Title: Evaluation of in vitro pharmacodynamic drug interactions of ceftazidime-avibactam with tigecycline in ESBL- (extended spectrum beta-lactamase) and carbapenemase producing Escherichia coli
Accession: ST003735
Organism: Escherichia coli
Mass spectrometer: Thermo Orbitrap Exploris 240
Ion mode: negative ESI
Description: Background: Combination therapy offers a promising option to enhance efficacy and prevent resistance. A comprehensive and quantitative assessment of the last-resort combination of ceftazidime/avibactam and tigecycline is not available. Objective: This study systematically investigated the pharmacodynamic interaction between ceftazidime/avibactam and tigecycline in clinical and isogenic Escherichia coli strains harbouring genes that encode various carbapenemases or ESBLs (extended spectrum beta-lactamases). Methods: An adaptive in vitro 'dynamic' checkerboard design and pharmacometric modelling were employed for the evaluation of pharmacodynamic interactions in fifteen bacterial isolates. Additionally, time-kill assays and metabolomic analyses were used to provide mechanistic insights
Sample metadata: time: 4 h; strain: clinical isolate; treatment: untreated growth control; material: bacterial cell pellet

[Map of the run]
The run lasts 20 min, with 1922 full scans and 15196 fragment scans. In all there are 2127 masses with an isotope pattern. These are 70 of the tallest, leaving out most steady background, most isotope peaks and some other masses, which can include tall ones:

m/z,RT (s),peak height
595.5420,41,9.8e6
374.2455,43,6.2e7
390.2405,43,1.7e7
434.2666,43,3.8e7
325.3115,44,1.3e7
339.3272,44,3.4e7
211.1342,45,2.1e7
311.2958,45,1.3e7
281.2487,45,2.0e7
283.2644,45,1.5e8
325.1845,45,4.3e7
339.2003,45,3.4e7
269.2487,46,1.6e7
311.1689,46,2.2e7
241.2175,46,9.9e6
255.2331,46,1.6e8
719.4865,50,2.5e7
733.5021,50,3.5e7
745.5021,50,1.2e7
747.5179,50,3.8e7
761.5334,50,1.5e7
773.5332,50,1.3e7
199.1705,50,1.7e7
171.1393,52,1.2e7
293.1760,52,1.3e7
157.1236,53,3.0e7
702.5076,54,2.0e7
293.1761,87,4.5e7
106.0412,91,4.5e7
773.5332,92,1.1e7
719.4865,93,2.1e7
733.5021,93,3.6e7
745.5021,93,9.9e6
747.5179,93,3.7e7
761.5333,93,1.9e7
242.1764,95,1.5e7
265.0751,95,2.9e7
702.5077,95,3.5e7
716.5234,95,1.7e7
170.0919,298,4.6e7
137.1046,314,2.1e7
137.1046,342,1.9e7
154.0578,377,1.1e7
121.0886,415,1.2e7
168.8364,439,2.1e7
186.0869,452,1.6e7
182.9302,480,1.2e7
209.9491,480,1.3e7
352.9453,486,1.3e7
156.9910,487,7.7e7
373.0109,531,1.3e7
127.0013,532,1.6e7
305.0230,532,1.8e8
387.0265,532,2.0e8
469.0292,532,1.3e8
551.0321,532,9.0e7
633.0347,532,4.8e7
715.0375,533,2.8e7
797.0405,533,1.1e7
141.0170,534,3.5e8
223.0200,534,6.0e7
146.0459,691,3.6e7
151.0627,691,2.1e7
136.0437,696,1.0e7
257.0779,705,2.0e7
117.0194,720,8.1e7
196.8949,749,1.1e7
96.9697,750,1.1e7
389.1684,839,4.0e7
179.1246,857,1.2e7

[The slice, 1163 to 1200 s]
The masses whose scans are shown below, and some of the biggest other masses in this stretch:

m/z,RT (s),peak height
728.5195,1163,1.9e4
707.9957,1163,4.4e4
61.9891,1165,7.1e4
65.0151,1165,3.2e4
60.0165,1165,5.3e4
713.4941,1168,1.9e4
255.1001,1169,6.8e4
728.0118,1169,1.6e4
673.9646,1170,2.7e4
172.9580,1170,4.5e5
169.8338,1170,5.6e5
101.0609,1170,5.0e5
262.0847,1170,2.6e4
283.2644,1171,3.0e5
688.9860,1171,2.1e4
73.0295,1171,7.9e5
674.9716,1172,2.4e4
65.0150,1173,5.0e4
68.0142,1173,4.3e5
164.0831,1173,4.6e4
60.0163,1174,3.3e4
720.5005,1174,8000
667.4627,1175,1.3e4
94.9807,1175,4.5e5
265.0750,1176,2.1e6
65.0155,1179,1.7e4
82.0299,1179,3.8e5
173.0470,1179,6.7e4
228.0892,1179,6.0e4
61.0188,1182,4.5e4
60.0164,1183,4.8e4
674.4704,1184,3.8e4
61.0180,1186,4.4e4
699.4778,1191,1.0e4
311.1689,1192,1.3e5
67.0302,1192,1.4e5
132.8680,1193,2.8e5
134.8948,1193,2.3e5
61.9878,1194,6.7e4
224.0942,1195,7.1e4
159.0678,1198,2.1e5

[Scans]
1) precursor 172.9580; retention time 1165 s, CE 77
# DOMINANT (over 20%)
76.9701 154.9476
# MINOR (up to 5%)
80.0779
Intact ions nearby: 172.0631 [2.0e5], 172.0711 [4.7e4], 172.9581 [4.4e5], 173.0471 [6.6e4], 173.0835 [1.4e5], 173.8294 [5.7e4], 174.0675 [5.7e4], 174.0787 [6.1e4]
Reads as inorganic or metal-containing ion. Estimated probability 0.65.

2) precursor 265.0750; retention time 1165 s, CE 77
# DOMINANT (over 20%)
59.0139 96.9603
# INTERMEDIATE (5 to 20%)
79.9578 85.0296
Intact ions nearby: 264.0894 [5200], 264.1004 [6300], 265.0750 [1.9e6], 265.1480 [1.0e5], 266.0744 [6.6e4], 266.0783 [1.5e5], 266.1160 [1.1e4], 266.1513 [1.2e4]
The ion is C10H17O6S-. A better scan would help confirm this. Estimated probability 0.93.

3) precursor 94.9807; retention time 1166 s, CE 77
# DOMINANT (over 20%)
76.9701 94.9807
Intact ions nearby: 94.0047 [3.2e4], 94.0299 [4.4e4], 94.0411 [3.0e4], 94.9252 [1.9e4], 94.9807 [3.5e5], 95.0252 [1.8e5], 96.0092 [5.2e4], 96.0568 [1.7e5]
The ion is CH3O3S-. A better scan would help confirm this. Estimated probability 0.90.
Ranked candidates for CH4O3S [M-H]-: Methanesulfonic acid, CS(=O)(=O)O, p=0.23; C=S(=O)(O)O, p=0.03; none of these, p=0.74

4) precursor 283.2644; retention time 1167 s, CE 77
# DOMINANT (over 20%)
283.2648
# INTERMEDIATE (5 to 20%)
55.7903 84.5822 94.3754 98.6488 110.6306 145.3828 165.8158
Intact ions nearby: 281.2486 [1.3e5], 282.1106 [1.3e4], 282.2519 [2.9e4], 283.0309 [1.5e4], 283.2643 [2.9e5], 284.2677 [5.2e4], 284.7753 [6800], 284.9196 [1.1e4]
Best ion formula, uncertain: C18H35O2-. A better scan would help confirm this.

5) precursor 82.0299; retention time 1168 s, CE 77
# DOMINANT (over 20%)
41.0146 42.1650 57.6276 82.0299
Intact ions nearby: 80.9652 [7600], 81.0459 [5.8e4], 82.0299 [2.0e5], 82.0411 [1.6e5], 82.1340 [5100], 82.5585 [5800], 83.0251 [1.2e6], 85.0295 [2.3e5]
The ion is C4H4NO-. Possibly formed in the source.

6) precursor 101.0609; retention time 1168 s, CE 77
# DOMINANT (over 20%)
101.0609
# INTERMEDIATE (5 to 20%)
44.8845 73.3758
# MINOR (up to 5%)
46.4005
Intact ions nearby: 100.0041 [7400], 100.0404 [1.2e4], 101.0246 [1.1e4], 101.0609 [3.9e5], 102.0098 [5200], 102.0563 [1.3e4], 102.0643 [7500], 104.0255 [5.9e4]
The ion is C5H9O2-. A better scan would help confirm this.

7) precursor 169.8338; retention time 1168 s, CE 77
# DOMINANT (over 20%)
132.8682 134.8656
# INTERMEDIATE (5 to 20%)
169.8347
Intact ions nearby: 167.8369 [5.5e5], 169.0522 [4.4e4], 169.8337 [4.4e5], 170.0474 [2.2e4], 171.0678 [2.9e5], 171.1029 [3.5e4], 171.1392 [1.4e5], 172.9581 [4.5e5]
Reads as inorganic or metal-containing ion. Estimated probability 0.65.

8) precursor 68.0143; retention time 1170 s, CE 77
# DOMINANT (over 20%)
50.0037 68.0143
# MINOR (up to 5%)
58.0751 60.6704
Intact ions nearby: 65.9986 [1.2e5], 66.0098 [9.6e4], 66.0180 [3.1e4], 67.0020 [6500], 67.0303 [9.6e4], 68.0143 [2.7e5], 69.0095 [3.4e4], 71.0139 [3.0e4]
Ion C3H2NO-, likely [M-H]- of C3H3NO; structure open. Estimated probability 0.90.
Ranked candidates for C3H3NO [M-H]-: Propiolamide, C#CC(N)=O, p=0.07; 2-aminocycloprop-2-en-1-one, Nc1cc1=O, p=0.07; 3-iminoprop-2-enal, N=C=CC=O, p=0.06; none of these, p=0.80

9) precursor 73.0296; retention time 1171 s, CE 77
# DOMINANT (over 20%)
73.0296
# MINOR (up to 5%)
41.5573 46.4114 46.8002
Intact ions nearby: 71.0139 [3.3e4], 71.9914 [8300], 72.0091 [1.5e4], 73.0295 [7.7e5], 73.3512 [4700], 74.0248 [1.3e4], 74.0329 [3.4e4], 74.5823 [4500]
Best ion formula, uncertain: C3H5O2-. A better scan would help confirm this.

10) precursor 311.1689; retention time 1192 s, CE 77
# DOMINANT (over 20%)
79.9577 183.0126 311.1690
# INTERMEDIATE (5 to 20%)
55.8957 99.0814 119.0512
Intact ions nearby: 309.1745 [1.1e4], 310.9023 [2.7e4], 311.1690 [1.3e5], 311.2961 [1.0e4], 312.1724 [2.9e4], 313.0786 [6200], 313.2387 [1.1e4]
Likely C11-LAS, CCCCCCC(CCCC)c1ccc(S(=O)(=O)O)cc1 or a close isomer (C17H28O3S, [M-H]-). Estimated probability 0.81. Class: Benzene and substituted derivatives.
Ranked candidates for C17H28O3S [M-H]-: C11-LAS, CCCCCCC(CCCC)c1ccc(S(=O)(=O)O)cc1, p=0.23; 4-undecan-3-ylbenzenesulfonic acid, CCCCCCCCC(CC)c1ccc(S(=O)(=O)O)cc1, p=0.11; 4-undecan-2-ylbenzenesulfonic acid, CCCCCCCCCC(C)c1ccc(S(=O)(=O)O)cc1, p=0.03; none of these, p=0.63

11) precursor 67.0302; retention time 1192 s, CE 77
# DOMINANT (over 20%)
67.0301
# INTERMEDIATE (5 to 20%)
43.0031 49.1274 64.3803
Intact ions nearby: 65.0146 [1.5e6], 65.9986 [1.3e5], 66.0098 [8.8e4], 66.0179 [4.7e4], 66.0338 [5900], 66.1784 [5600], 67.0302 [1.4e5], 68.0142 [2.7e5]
The ion is C3H3N2-. A better scan would help confirm this.

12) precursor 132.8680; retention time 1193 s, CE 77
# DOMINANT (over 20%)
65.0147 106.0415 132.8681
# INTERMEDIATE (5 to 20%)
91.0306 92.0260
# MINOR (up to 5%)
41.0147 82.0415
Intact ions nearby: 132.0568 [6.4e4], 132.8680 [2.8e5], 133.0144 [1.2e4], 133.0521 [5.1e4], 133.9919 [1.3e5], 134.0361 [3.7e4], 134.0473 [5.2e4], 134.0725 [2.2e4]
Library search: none. No confident formula.

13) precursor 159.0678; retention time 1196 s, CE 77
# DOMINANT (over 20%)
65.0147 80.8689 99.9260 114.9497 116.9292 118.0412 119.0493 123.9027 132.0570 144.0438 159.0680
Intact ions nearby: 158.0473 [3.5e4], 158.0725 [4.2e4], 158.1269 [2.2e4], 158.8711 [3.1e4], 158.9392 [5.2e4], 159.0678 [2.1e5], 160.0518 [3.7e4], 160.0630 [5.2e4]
Assigned ions: 132.0570 C7H6N3-, 118.0412 C6H4N3-, 65.0147 C3HN2-. Ion C8H7N4-, likely [M-H]- of C8H8N4; structure open.

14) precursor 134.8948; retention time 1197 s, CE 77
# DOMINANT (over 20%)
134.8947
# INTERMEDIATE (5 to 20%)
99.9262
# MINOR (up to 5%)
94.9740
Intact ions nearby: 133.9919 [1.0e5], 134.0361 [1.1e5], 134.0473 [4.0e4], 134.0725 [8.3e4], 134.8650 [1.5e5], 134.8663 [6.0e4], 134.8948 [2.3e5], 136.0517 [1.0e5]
Reads as inorganic or metal-containing ion. A better scan would help confirm this. Estimated probability 0.78. The spectrum may be mixed.

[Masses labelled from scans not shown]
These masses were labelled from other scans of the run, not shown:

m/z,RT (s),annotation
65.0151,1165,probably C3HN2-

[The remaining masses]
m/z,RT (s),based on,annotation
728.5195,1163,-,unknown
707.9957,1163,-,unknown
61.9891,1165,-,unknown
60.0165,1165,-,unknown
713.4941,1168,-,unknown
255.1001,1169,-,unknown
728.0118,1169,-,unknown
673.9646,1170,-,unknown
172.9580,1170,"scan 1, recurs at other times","probably an inorganic or metal-containing ion (perhaps background, or a peak's tail)"
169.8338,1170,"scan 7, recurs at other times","probably an inorganic or metal-containing ion (perhaps background, or a peak's tail)"
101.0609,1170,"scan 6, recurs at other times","probably C5H9O2- (perhaps background, or a peak's tail)"
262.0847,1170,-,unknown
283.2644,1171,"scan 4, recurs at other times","tentatively C18H35O2- (perhaps background, or a peak's tail)"
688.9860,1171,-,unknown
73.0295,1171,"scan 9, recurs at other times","tentatively C3H5O2- (perhaps background, or a peak's tail)"
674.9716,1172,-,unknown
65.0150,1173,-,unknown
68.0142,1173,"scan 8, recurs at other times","probably C3H3NO [M-H]- (perhaps background, or a peak's tail)"
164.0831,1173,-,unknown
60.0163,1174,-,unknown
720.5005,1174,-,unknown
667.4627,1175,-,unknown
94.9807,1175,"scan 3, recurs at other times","probably CH3O3S- (perhaps background, or a peak's tail)"
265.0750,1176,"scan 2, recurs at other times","probably C10H17O6S- (perhaps background, or a peak's tail)"
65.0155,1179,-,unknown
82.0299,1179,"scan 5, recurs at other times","probably C4H4NO- (perhaps background, or a peak's tail)"
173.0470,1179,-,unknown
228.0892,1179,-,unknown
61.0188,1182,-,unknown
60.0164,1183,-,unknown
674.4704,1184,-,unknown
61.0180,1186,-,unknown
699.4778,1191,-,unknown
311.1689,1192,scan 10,"likely C11-LAS or an isomer, C17H28O3S [M-H]-, usually a lab contaminant"
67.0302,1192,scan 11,probably C3H3N2-
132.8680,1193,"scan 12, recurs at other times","unknown (perhaps background, or a peak's tail)"
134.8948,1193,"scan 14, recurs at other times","probably an inorganic or metal-containing ion (perhaps background, or a peak's tail)"
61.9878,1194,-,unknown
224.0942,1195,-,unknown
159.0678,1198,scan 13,probably C8H8N4 [M-H]-